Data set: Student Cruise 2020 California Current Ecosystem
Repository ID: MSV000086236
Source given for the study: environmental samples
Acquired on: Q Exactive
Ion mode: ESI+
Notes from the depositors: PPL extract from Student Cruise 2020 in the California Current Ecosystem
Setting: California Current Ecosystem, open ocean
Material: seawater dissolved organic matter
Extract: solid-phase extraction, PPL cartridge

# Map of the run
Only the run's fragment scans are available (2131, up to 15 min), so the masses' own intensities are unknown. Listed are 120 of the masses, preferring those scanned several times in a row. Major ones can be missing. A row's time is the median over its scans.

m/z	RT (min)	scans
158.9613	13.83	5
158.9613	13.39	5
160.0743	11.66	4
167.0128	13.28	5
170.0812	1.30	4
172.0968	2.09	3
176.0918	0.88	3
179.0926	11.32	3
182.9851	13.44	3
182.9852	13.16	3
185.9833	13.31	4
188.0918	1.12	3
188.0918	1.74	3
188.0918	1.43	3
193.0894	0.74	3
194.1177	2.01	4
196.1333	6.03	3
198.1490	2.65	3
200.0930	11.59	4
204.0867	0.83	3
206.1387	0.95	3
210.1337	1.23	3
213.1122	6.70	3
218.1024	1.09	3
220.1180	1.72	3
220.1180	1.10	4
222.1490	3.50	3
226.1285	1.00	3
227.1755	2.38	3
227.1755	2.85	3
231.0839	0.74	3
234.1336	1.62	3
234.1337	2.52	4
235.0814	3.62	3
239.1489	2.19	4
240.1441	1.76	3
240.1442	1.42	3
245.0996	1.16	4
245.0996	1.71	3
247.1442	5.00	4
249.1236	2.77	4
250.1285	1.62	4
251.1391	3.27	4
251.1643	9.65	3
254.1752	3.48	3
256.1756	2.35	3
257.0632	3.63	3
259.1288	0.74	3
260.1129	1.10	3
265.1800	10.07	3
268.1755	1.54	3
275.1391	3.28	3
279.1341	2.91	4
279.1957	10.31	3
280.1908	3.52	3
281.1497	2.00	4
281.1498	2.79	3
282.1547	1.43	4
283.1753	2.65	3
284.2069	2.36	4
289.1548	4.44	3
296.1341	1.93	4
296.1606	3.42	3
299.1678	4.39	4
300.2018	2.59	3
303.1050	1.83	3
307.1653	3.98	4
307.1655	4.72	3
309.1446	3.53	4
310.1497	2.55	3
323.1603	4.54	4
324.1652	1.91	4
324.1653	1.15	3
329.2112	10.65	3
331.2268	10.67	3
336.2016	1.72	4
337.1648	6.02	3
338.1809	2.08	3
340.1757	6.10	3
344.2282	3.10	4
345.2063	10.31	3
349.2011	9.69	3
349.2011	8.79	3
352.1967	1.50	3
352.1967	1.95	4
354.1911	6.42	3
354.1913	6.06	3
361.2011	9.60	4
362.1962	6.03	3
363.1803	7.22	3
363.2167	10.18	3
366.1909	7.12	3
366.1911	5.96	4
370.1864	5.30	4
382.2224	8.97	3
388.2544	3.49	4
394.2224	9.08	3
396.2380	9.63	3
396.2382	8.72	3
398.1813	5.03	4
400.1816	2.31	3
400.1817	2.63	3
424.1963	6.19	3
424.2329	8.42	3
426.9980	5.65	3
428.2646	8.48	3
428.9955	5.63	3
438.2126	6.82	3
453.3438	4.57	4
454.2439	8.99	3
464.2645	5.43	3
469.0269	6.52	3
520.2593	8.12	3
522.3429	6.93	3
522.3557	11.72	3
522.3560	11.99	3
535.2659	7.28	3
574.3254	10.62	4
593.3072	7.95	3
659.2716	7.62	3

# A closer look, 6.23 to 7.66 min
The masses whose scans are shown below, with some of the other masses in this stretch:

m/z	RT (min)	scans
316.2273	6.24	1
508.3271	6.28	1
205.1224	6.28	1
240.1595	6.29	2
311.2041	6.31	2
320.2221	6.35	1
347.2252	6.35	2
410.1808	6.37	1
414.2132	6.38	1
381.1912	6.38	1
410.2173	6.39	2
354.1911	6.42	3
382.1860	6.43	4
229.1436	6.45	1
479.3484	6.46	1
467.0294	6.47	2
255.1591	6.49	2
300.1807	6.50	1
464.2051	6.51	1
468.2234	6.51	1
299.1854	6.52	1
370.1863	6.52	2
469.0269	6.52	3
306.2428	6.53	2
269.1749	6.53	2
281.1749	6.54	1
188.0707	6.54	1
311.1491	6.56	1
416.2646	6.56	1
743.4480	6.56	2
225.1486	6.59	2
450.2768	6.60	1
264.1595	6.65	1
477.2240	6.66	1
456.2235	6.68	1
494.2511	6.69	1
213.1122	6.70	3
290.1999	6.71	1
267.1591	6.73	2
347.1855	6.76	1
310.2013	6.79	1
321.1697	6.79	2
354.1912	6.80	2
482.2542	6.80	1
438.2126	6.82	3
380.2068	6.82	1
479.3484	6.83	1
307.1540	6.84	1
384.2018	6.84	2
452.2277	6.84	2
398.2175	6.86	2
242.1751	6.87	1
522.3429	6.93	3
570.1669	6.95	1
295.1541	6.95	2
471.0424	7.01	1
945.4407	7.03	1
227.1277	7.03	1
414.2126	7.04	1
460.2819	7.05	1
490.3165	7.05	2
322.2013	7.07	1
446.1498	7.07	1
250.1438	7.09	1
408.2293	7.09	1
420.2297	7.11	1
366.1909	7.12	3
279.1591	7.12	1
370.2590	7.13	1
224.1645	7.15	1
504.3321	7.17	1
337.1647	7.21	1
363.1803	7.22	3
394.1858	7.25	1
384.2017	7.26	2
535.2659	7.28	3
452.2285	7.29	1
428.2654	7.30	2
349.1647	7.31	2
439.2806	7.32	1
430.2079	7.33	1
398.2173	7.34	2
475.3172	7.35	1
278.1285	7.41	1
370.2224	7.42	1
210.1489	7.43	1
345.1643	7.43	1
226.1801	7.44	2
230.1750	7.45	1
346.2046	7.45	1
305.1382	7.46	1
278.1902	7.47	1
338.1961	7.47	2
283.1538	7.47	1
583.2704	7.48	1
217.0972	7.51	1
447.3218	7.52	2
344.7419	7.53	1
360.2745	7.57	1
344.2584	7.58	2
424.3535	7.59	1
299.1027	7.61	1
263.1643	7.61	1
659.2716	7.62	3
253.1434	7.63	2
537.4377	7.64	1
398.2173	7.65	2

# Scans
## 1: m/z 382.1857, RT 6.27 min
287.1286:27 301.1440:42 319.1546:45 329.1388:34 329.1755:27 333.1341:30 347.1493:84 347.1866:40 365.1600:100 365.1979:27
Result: Ion C19H28NO7+, likely [M+NH4]+ of C19H24O7; structure open. Estimated probability 0.94.
Peak formulas, by exact mass: m/z 365.1600 C19H25O7+ loss of NH3; m/z 347.1493 C19H23O6+ loss of H2O + NH3; m/z 333.1341 C18H21O6+; m/z 329.1388 C19H21O5+ loss of 2 H2O + NH3; m/z 319.1546 C18H23O5+ loss of CH5NO2; m/z 301.1440 C18H21O4+; m/z 287.1286 C17H19O4+

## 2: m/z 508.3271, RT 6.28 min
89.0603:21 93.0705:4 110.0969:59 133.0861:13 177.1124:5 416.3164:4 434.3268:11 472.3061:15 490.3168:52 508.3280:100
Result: Ion formula C28H46NO7+; adduct and structure open. Estimated probability 0.99.
Peak formulas, by exact mass: m/z 508.3280 C28H46NO7+ (precursor); m/z 490.3168 C28H44NO6+ loss of H2O; m/z 472.3061 C28H42NO5+ loss of 2 H2O; m/z 434.3268 C26H44NO4+ loss of C2H2O3; m/z 416.3164 C26H42NO3+ loss of C2H4O4; m/z 110.0969 C7H12N+; m/z 93.0705 C7H9+

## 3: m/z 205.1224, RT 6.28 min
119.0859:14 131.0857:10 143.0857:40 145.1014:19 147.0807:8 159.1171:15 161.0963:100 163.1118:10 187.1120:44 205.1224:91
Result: Ion formula C13H17O2+; adduct and structure open. Estimated probability 1.00.
Peak formulas, by exact mass: m/z 205.1224 C13H17O2+ (precursor); m/z 187.1120 C13H15O+ loss of H2O; m/z 163.1118 C11H15O+ loss of C2H2O; m/z 161.0963 C11H13O+ loss of C2H4O; m/z 159.1171 C12H15+ loss of CH2O2; m/z 147.0807 C10H11O+ loss of C3H6O; m/z 143.0857 C11H11+ loss of C2H6O2; m/z 131.0857 C10H11+ loss of C3H6O2; m/z 119.0859 C9H11+ loss of C4H6O2

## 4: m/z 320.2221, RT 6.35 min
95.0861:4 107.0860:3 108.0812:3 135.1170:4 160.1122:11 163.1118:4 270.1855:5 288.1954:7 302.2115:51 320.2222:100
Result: Ion C19H30NO3+, likely [M+H]+ of C19H29NO3; structure open. Estimated probability 0.86.
Peak formulas, by exact mass: m/z 320.2222 C19H30NO3+ (precursor); m/z 302.2115 C19H28NO2+ loss of H2O; m/z 270.1855 C18H24NO+; m/z 163.1118 C11H15O+ loss of C8H15NO2; m/z 160.1122 C11H14N+ loss of C8H16O3; m/z 135.1170 C10H15+ loss of C9H15NO3; m/z 108.0812 C7H10N+; m/z 107.0860 C8H11+; m/z 95.0861 C7H11+

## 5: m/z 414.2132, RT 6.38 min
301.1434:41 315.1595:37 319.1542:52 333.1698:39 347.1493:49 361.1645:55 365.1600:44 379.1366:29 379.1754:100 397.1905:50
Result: Ion C20H32NO8+, likely [M+NH4]+ of C20H28O8; structure open. Estimated probability 0.94.
Peak formulas, by exact mass: m/z 379.1754 C20H27O7+ loss of H2O + NH3; m/z 365.1600 C19H25O7+; m/z 347.1493 C19H23O6+; m/z 333.1698 C19H25O5+; m/z 319.1542 C18H23O5+; m/z 315.1595 C19H23O4+

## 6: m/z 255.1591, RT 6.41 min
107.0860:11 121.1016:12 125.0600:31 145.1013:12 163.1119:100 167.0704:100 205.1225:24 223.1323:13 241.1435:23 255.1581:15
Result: Ion formula C14H23O4+; adduct and structure open. Estimated probability 1.00.
Peak formulas, by exact mass: m/z 255.1581 C14H23O4+ (precursor); m/z 241.1435 C13H21O4+ loss of CH2; m/z 205.1225 C13H17O2+; m/z 167.0704 C9H11O3+ loss of C5H12O; m/z 163.1119 C11H15O+ loss of C3H8O3; m/z 125.0600 C7H9O2+ loss of C7H14O2; m/z 121.1016 C9H13+ loss of C5H10O4; m/z 107.0860 C8H11+ loss of C6H12O4

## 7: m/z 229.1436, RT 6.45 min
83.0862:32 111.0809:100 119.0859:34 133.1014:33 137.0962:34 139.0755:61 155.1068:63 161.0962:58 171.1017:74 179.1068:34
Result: Ion C12H21O4+, likely [M+H]+ of C12H20O4; structure open. Estimated probability 0.90.
Peak formulas, by exact mass: m/z 179.1068 C11H15O2+; m/z 171.1017 C9H15O3+ loss of C3H6O; m/z 161.0962 C11H13O+; m/z 155.1068 C9H15O2+ loss of C3H6O2; m/z 139.0755 C8H11O2+ loss of C4H10O2; m/z 137.0962 C9H13O+ loss of C3H8O3; m/z 119.0859 C9H11+; m/z 111.0809 C7H11O+ loss of C5H10O3; m/z 83.0862 C6H11+ loss of C6H10O4

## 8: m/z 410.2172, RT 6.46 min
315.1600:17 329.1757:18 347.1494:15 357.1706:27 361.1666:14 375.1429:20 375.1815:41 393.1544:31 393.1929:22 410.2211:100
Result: Ion C21H32NO7+, likely [M+NH4]+ of C21H28O7; structure open. Estimated probability 0.96.
Peak formulas, by exact mass: m/z 410.2211 C21H32NO7+ (precursor); m/z 393.1929 C21H29O7+ loss of NH3; m/z 375.1815 C21H27O6+ loss of H2O + NH3; m/z 361.1666 C20H25O6+; m/z 357.1706 C21H25O5+ loss of 2 H2O + NH3; m/z 347.1494 C19H23O6+; m/z 329.1757 C20H25O4+; m/z 315.1600 C19H23O4+

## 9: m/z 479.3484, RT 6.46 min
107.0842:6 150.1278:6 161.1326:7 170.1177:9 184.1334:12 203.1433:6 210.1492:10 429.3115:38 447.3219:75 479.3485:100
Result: Ion C27H47N2O5+, likely [M+H]+ of C27H46N2O5; structure open. Estimated probability 0.97.
Peak formulas, by exact mass: m/z 479.3485 C27H47N2O5+ (precursor); m/z 447.3219 C26H43N2O4+ loss of CH4O; m/z 429.3115 C26H41N2O3+; m/z 210.1492 C12H20NO2+; m/z 203.1433 C14H19O+; m/z 184.1334 C10H18NO2+; m/z 170.1177 C9H16NO2+; m/z 161.1326 C12H17+; m/z 150.1278 C10H16N+

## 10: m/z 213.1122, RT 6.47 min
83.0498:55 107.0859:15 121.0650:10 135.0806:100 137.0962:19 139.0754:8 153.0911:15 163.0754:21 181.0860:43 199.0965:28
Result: Ion formula C11H17O4+; adduct and structure open. Estimated probability 1.00.
Peak formulas, by exact mass: m/z 199.0965 C10H15O4+ loss of CH2; m/z 181.0860 C10H13O3+ loss of CH4O; m/z 163.0754 C10H11O2+; m/z 153.0911 C9H13O2+ loss of C2H4O2; m/z 139.0754 C8H11O2+ loss of C3H6O2; m/z 137.0962 C9H13O+ loss of C2H4O3; m/z 135.0806 C9H11O+ loss of C2H6O3; m/z 121.0650 C8H9O+ loss of C3H8O3; m/z 107.0859 C8H11+ loss of C3H6O4; m/z 83.0498 C5H7O+ loss of C6H10O3

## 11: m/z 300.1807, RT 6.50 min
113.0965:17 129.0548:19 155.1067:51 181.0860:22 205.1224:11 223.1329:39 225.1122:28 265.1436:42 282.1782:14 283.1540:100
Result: Ion C15H26NO5+, likely [M+NH4]+ of C15H22O5; structure open. Estimated probability 0.97.
Peak formulas, by exact mass: m/z 265.1436 C15H21O4+ loss of H2O + NH3; m/z 225.1122 C12H17O4+ loss of C3H9NO; m/z 223.1329 C13H19O3+ loss of C2H7NO2; m/z 205.1224 C13H17O2+; m/z 181.0860 C10H13O3+ loss of C5H13NO2; m/z 155.1067 C9H15O2+ loss of C6H11NO3; m/z 129.0548 C6H9O3+ loss of C9H17NO2; m/z 113.0965 C7H13O+ loss of C8H13NO4

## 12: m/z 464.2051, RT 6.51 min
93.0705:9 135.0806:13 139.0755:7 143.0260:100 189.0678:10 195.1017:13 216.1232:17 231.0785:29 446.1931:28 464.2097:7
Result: Small ions: 135.0806 C9H11O+, 93.0705 C7H9+. No confident formula. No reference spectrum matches.

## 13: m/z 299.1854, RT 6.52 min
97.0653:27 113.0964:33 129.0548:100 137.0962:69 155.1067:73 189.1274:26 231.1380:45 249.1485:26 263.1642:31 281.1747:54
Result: Ion formula C16H27O5+; adduct and structure open. Estimated probability 1.00.
Peak formulas, by exact mass: m/z 263.1642 C16H23O3+ loss of 2 H2O; m/z 249.1485 C15H21O3+; m/z 231.1380 C15H19O2+; m/z 189.1274 C13H17O+; m/z 155.1067 C9H15O2+ loss of C7H12O3; m/z 137.0962 C9H13O+ loss of C7H14O4; m/z 129.0548 C6H9O3+ loss of C10H18O2; m/z 113.0964 C7H13O+ loss of C9H14O4; m/z 97.0653 C6H9O+

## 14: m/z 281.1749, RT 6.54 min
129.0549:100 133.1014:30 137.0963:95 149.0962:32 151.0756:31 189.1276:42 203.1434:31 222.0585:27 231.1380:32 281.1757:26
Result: Ion formula C16H25O4+; adduct and structure open. Estimated probability 1.00.
Peak formulas, by exact mass: m/z 281.1757 C16H25O4+ (precursor); m/z 231.1380 C15H19O2+; m/z 203.1434 C14H19O+ loss of C2H6O3; m/z 189.1276 C13H17O+ loss of C3H8O3; m/z 151.0756 C9H11O2+ loss of C7H14O2; m/z 149.0962 C10H13O+ loss of C6H12O3; m/z 137.0963 C9H13O+ loss of C7H12O3; m/z 129.0549 C6H9O3+ loss of C10H16O

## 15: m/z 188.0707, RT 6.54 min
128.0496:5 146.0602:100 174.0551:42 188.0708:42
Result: Ion formula C11H10NO2+; adduct and structure open. Estimated probability 1.00.
Peak formulas, by exact mass: m/z 188.0708 C11H10NO2+ (precursor); m/z 174.0551 C10H8NO2+ loss of CH2; m/z 146.0602 C9H8NO+ loss of C2H2O; m/z 128.0496 C9H6N+ loss of C2H4O2

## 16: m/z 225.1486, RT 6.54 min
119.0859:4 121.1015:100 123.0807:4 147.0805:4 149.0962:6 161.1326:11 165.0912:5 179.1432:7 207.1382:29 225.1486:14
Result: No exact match. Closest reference: 2-Methyl-3-methoxy-4-phenylbutyric acid, COC(Cc1ccccc1)C(C)C(=O)O ([M+H]+ 209.1172), shifted by +16.0313 (+CH4). (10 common, 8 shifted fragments) Likely C13H20O3, observed as [M+H]+. Treat the relationship as a lead only.
Peak formulas, by exact mass: m/z 225.1486 C13H21O3+ (precursor); m/z 207.1382 C13H19O2+ loss of H2O; m/z 179.1432 C12H19O+ loss of CH2O2; m/z 165.0912 C10H13O2+ loss of C3H8O; m/z 161.1326 C12H17+ loss of CH2O2 + H2O; m/z 149.0962 C10H13O+ loss of C3H8O2; m/z 147.0805 C10H11O+; m/z 123.0807 C8H11O+ loss of C5H10O2; m/z 121.1015 C9H13+ loss of C4H8O3; m/z 119.0859 C9H11+ loss of C4H10O3

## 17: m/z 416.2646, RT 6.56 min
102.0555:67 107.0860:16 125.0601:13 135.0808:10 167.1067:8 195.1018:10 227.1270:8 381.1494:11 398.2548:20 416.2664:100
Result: Ion C21H38NO7+, likely [M+H]+ of C21H37NO7; structure open. Estimated probability 0.83.
Peak formulas, by exact mass: m/z 416.2664 C21H38NO7+ (precursor); m/z 398.2548 C21H36NO6+ loss of H2O; m/z 195.1018 C11H15O3+; m/z 167.1067 C10H15O2+; m/z 135.0808 C9H11O+; m/z 125.0601 C7H9O2+; m/z 107.0860 C8H11+; m/z 102.0555 C4H8NO2+

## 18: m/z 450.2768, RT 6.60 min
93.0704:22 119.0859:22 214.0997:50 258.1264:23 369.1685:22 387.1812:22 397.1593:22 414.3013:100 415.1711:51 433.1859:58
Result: Best ion formula, uncertain: C26H41ClNO3+. Estimated probability 0.81.
Peak formulas, by exact mass: m/z 414.3013 C26H40NO3+ loss of HCl; m/z 258.1264 C13H21ClNO2+ loss of C13H20O; m/z 214.0997 C11H17ClNO+; m/z 119.0859 C9H11+; m/z 93.0704 C7H9+
Candidates for C26H40ClNO3 [M+H]+, with the chance of each: CC(C)C(NCl)C(=O)OC(C)C1CCC2C3CCC4=CC(=O)CCC4(C)C3CCC12C: 15%; CC(=O)C1CCC2C3CCC4=CC(OC(=O)C(NCl)C(C)C)CCC4(C)C3CCC12C: 12%; malyngamide M, CCCCCCCC(CC=CCCC(=O)N(C)CC(=CCl)c1cccc(C)c1O)OC: 7%; something else: 66%

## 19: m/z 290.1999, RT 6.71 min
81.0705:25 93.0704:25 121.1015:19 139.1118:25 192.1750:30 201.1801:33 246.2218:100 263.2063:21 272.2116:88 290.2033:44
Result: Small ions: 139.1118 C9H15O+, 81.0705 C6H9+. No confident formula. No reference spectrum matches.

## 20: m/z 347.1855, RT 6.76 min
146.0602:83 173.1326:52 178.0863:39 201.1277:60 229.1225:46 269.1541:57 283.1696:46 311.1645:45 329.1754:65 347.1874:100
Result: Ion formula C20H27O5+; adduct and structure open. Estimated probability 1.00.
Peak formulas, by exact mass: m/z 347.1874 C20H27O5+ (precursor); m/z 329.1754 C20H25O4+ loss of H2O; m/z 311.1645 C20H23O3+ loss of 2 H2O; m/z 283.1696 C19H23O2+ loss of CH2O2 + H2O; m/z 269.1541 C18H21O2+ loss of C2H6O3; m/z 229.1225 C15H17O2+ loss of C5H10O3; m/z 201.1277 C14H17O+ loss of C6H10O4; m/z 173.1326 C13H17+ loss of C7H10O5

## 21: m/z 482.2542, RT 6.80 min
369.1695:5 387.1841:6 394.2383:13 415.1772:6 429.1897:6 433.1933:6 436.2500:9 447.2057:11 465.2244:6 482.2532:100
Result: Precursor loses CH2O2 to 436.2500. Ranked ion formulas (unconfirmed): C28H36NO6+ 0.76. Under C28H36NO6+: fragments: 436.2500 C27H34NO4+, 394.2383 C25H32NO3+. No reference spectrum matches.

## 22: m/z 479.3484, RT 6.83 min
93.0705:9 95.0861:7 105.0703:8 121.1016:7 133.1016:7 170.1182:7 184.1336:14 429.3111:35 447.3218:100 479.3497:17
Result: Ion C27H47N2O5+, likely [M+H]+ of C27H46N2O5; structure open.

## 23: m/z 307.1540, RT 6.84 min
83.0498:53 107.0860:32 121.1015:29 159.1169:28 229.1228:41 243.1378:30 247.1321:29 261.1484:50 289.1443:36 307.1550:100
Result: Ion formula C17H23O5+; adduct and structure open. Estimated probability 1.00.
Peak formulas, by exact mass: m/z 307.1550 C17H23O5+ (precursor); m/z 289.1443 C17H21O4+ loss of H2O; m/z 229.1228 C15H17O2+ loss of C2H6O3; m/z 159.1169 C12H15+ loss of C5H8O5; m/z 121.1015 C9H13+ loss of C8H10O5; m/z 107.0860 C8H11+; m/z 83.0498 C5H7O+
Candidates for C17H22O5 [M+H]+, with the chance of each: Tenulin, CC1CC2OC(=O)C3(C)C2C(OC3(C)O)C2(C)C(=O)C=CC12: 12%; something else: 88%

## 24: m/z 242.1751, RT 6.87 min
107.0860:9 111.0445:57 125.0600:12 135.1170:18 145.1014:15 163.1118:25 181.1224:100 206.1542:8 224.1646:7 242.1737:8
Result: Ion formula C13H24NO3+; adduct and structure open. Estimated probability 1.00.
Peak formulas, by exact mass: m/z 242.1737 C13H24NO3+ (precursor); m/z 224.1646 C13H22NO2+ loss of H2O; m/z 206.1542 C13H20NO+ loss of 2 H2O; m/z 181.1224 C11H17O2+ loss of C2H7NO; m/z 163.1118 C11H15O+; m/z 135.1170 C10H15+ loss of C3H9NO3; m/z 125.0600 C7H9O2+ loss of C6H15NO; m/z 111.0445 C6H7O2+ loss of C7H17NO; m/z 107.0860 C8H11+ loss of C5H13NO3

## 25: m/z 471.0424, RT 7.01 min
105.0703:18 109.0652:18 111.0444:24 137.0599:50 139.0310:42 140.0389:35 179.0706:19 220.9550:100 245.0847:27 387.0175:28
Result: Small ions: 111.0444 C6H7O2+, 109.0652 C7H9O+, 105.0703 C8H9+. No confident formula. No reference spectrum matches.

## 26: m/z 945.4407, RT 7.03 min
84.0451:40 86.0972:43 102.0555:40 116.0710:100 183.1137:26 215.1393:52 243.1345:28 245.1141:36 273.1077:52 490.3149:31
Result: Small ions: 116.0710 C5H10NO2+, 102.0555 C4H8NO2+, 86.0972 C5H12N+, 84.0451 C4H6NO+. Possible markers: 86.0972 (leucine or isoleucine immonium), 84.0451 (glutamate or glutamine fragment). No confident formula. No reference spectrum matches.

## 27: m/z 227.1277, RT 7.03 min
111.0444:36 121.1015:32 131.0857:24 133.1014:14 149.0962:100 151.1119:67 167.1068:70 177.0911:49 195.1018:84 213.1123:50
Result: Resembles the [M+H]+ spectrum of Methyl jasmonate (CCC=CCC1C(=O)CCC1CC(=O)OC, m/z 225.1485); the precursor differs by +O -CH2. 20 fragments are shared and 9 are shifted. That gives C12H18O4 ([M+H]+). The formula is firmer than the structure.
Peak formulas, by exact mass: m/z 195.1018 C11H15O3+ loss of CH4O; m/z 177.0911 C11H13O2+; m/z 167.1068 C10H15O2+ loss of C2H4O2; m/z 151.1119 C10H15O+ loss of C2H4O3; m/z 149.0962 C10H13O+ loss of C2H6O3; m/z 131.0857 C10H11+; m/z 121.1015 C9H13+ loss of C3H6O4; m/z 111.0444 C6H7O2+ loss of C6H12O2

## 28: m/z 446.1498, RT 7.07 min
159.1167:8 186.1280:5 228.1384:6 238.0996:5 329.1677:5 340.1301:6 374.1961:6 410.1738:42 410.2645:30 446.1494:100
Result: Precursor loses HCl to 410.1738. No confident formula. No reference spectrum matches.

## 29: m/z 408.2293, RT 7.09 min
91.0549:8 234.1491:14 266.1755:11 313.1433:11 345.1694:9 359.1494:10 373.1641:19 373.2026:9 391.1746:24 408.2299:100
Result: Small ions: 91.0549 C7H7+. Possible markers: 91.0549 (benzyl or tropylium). No confident formula. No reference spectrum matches.

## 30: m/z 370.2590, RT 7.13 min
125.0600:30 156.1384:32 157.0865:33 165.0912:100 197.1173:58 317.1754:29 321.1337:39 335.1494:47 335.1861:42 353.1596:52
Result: Small ions: 157.0865 C8H13O3+, 156.1384 C9H18NO+, 125.0600 C7H9O2+. No confident formula. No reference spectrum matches.

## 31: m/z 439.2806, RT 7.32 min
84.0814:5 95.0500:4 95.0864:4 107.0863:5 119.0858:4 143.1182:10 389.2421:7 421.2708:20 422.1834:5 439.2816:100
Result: Precursor loses H2O to 421.2708. Small ions: 143.1182 C7H15N2O+, 119.0858 C9H11+, 107.0863 C8H11+, 95.0864 C7H11+, 95.0500 C6H7O+, 84.0814 C5H10N+. Possible markers: 84.0814 (lysine or pipecolate immonium). No confident formula. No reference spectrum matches.

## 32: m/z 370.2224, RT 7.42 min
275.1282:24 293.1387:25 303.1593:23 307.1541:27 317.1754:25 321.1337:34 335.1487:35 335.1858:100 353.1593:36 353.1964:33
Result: Ion C19H32NO6+, likely [M+NH4]+ of C19H28O6; structure open. Estimated probability 0.94.
Peak formulas, by exact mass: m/z 353.1964 C19H29O6+ loss of NH3; m/z 335.1858 C19H27O5+ loss of H2O + NH3; m/z 317.1754 C19H25O4+ loss of 2 H2O + NH3; m/z 303.1593 C18H23O4+; m/z 293.1387 C16H21O5+; m/z 275.1282 C16H19O4+

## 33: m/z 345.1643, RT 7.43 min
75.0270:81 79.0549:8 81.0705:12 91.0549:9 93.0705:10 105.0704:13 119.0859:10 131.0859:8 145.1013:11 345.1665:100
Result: Small ions: 131.0859 C10H11+, 119.0859 C9H11+, 105.0704 C8H9+, 93.0705 C7H9+, 91.0549 C7H7+, 81.0705 C6H9+, 79.0549 C6H7+. No confident formula. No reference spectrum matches.

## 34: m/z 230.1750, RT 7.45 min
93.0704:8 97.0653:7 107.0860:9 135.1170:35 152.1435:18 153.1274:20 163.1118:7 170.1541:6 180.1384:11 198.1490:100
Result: Ion C12H24NO3+, likely [M+H]+ of C12H23NO3; structure open. Estimated probability 1.00. Likely class: Fatty Acyls.
Peak formulas, by exact mass: m/z 198.1490 C11H20NO2+ loss of CH4O; m/z 180.1384 C11H18NO+; m/z 170.1541 C10H20NO+ loss of C2H4O2; m/z 163.1118 C11H15O+; m/z 153.1274 C10H17O+ loss of C2H7NO2; m/z 152.1435 C10H18N+ loss of C2H6O3; m/z 135.1170 C10H15+; m/z 107.0860 C8H11+; m/z 97.0653 C6H9O+ loss of C6H15NO2; m/z 93.0704 C7H9+

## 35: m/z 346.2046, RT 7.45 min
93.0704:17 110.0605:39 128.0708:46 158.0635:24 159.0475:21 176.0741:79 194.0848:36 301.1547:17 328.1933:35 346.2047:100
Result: Best ion formula, uncertain: C17H32NO4S+. Estimated probability 0.87.
Peak formulas, by exact mass: m/z 346.2047 C17H32NO4S+ (precursor); m/z 194.0848 C7H16NO3S+ loss of C10H16O; m/z 176.0741 C7H14NO2S+ loss of C10H18O2; m/z 159.0475 C7H11O2S+ loss of C10H21NO2; m/z 158.0635 C7H12NOS+ loss of C10H20O3; m/z 128.0708 C6H10NO2+; m/z 110.0605 C6H8NO+; m/z 93.0704 C7H9+

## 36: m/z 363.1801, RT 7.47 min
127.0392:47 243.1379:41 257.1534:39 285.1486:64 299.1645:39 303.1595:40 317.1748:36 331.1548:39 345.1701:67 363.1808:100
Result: Ion formula C20H27O6+; adduct and structure open. Estimated probability 1.00.
Peak formulas, by exact mass: m/z 363.1808 C20H27O6+ (precursor); m/z 345.1701 C20H25O5+ loss of H2O; m/z 331.1548 C19H23O5+ loss of CH4O; m/z 303.1595 C18H23O4+ loss of C2H4O2; m/z 299.1645 C19H23O3+ loss of CH2O2 + H2O; m/z 285.1486 C18H21O3+ loss of C2H6O3; m/z 127.0392 C6H7O3+

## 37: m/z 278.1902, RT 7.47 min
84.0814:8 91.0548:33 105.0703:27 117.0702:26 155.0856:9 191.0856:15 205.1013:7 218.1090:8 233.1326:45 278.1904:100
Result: [M+H]+, C20H23N, C(CC=C1c2ccccc2CCc2ccccc21)N(C)C, Amitriptyline [level 2].
Peak formulas, by exact mass: m/z 278.1904 C20H24N+ (precursor); m/z 233.1326 C18H17+ loss of C2H7N; m/z 218.1090 C17H14+•; m/z 205.1013 C16H13+ from *C=C1c2ccccc2CCc2ccccc21; m/z 191.0856 C15H11+ loss of C5H13N; m/z 155.0856 C12H11+ loss of C8H13N; m/z 117.0702 C9H9+ loss of C11H15N; m/z 105.0703 C8H9+ loss of C12H15N; m/z 91.0548 C7H7+ benzyl/tropylium; m/z 84.0814 C5H10N+ loss of C15H14

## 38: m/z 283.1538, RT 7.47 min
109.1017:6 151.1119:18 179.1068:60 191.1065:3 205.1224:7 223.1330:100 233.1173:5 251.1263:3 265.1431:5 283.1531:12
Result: Ion C15H23O5+, likely [M+H]+ of C15H22O5; structure open. Estimated probability 0.95.
Peak formulas, by exact mass: m/z 283.1531 C15H23O5+ (precursor); m/z 233.1173 C14H17O3+; m/z 223.1330 C13H19O3+ loss of C2H4O2; m/z 205.1224 C13H17O2+ loss of C2H6O3; m/z 179.1068 C11H15O2+ loss of C4H8O3; m/z 151.1119 C10H15O+ loss of C5H8O4; m/z 109.1017 C8H13+ loss of C7H10O5

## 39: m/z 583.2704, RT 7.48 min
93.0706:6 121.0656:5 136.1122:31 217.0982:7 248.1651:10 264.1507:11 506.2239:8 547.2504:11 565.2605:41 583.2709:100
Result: Precursor loses 2 H2O to 547.2504. Small ions: 136.1122 C9H14N+, 121.0656 C8H9O+, 93.0706 C7H9+. Ranked ion formulas (unconfirmed): C37H35N4O3+ 0.44. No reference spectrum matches.

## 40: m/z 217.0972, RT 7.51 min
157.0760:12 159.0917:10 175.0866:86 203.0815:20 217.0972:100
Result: Ion C12H13N2O2+, likely [M+H]+ of C12H12N2O2; structure open. Estimated probability 0.99.
Peak formulas, by exact mass: m/z 217.0972 C12H13N2O2+ (precursor); m/z 203.0815 C11H11N2O2+ loss of CH2; m/z 175.0866 C10H11N2O+ loss of C2H2O; m/z 159.0917 C10H11N2+ loss of C2H2O2; m/z 157.0760 C10H9N2+ loss of C2H4O2

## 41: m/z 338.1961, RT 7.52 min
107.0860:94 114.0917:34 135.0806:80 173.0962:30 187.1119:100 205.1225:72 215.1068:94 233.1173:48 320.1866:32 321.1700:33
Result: Ion formula C18H28NO5+; adduct and structure open. Estimated probability 0.99.
Peak formulas, by exact mass: m/z 321.1700 C18H25O5+ loss of NH3; m/z 320.1866 C18H26NO4+ loss of H2O; m/z 233.1173 C14H17O3+ loss of C4H11NO2; m/z 205.1225 C13H17O2+ loss of C5H11NO3; m/z 187.1119 C13H15O+ loss of C5H13NO4; m/z 173.0962 C12H13O+ loss of C6H15NO4; m/z 135.0806 C9H11O+; m/z 114.0917 C6H12NO+; m/z 107.0860 C8H11+

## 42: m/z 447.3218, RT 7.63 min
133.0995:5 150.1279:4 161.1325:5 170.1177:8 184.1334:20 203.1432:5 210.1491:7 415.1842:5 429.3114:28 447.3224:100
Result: Ion formula C26H43N2O4+; adduct and structure open. Estimated probability 1.00.
Peak formulas, by exact mass: m/z 447.3224 C26H43N2O4+ (precursor); m/z 429.3114 C26H41N2O3+ loss of H2O; m/z 210.1491 C12H20NO2+; m/z 203.1432 C14H19O+; m/z 184.1334 C10H18NO2+; m/z 170.1177 C9H16NO2+; m/z 161.1325 C12H17+; m/z 150.1279 C10H16N+

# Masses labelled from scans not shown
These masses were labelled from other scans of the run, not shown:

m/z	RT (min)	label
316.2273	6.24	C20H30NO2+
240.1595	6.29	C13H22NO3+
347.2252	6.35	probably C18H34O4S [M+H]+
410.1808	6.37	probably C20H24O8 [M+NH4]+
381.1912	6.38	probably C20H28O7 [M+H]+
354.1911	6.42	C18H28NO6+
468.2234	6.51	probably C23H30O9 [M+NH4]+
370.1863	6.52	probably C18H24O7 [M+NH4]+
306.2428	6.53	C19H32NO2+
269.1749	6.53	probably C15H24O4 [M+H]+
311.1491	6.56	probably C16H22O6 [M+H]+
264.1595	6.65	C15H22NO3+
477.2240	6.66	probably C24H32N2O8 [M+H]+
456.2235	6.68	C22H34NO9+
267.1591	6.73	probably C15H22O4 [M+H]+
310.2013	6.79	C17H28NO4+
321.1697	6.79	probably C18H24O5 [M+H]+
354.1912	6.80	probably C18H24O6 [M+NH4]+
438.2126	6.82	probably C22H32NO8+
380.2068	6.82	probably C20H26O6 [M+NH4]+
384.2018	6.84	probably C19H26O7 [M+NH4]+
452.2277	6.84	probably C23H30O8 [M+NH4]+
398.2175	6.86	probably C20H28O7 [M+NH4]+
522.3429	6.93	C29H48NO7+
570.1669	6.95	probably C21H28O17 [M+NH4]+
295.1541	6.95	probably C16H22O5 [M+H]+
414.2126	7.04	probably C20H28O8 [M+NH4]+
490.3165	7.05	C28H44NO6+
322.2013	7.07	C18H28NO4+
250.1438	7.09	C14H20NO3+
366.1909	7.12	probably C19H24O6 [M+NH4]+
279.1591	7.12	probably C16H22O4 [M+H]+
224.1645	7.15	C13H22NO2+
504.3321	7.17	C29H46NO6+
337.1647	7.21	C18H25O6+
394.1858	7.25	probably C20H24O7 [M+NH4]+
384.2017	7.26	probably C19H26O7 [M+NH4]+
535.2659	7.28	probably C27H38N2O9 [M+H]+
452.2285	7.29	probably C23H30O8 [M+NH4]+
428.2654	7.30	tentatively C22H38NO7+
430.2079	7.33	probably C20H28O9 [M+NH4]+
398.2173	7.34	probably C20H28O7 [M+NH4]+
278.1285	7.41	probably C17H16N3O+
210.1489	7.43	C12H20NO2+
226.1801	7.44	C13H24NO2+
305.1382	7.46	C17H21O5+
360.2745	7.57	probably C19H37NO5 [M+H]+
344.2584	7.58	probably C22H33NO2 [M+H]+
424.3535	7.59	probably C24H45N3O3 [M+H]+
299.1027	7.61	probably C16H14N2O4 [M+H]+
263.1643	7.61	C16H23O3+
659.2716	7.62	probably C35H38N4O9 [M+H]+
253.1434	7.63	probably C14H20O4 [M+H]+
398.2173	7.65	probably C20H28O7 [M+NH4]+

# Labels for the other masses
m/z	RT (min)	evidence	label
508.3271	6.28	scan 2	C28H46NO7+
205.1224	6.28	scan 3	C13H17O2+
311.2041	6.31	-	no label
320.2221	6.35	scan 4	probably C19H29NO3 [M+H]+
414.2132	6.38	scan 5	probably C20H28O8 [M+NH4]+
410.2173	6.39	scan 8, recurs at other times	probably C21H28O7 [M+NH4]+ (perhaps background, or a peak's tail)
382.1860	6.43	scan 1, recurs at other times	probably C19H24O7 [M+NH4]+ (perhaps background, or a peak's tail)
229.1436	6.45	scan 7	probably C12H20O4 [M+H]+
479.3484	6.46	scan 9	probably C27H46N2O5 [M+H]+
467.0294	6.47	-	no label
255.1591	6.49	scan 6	C14H23O4+
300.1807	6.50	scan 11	probably C15H22O5 [M+NH4]+
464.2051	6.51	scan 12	no label
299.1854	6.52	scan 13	C16H27O5+
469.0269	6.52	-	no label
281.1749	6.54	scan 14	C16H25O4+
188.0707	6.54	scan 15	C11H10NO2+
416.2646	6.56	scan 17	probably C21H37NO7 [M+H]+
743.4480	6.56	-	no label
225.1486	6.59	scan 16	probably C13H20O3 [M+H]+
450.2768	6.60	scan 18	tentatively C26H41ClNO3+
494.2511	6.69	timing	probably [M+NH4]+ of the molecule that gives 477.2240 (C24H32N2O8)
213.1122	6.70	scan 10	C11H17O4+
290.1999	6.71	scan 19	no label
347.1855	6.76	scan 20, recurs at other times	C20H27O5+ (perhaps background, or a peak's tail)
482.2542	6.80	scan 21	no label
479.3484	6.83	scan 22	probably C27H46N2O5 [M+H]+
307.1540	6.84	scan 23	C17H23O5+
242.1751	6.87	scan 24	C13H24NO3+
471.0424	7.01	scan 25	no label
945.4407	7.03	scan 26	no label
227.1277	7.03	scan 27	probably C12H18O4 [M+H]+
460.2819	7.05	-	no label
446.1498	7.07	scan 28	no label
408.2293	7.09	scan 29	no label
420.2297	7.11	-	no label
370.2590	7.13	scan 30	no label
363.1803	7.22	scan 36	C20H27O6+
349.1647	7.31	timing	probably [M+H-H2O]+ of the molecule that gives 384.2017 (C19H26O7)
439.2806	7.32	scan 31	no label
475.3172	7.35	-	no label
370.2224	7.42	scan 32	probably C19H28O6 [M+NH4]+
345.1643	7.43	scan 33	no label
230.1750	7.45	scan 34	probably C12H23NO3 [M+H]+
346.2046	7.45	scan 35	tentatively C17H32NO4S+
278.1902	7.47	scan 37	putatively Amitriptyline, C20H23N [M+H]+
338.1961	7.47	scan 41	C18H28NO5+
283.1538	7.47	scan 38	probably C15H22O5 [M+H]+
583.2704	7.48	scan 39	no label
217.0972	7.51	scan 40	probably C12H12N2O2 [M+H]+
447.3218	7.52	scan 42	C26H43N2O4+
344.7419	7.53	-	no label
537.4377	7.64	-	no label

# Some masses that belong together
- At 6.66 min, 2 masses probably come from one molecule, C24H32N2O8: 477.2240 [M+H]+ and 494.2511 [M+NH4]+.
- At 7.26 min, 2 masses probably come from one molecule, C19H26O7: 384.2017 [M+NH4]+ and 349.1647 [M+H-H2O]+.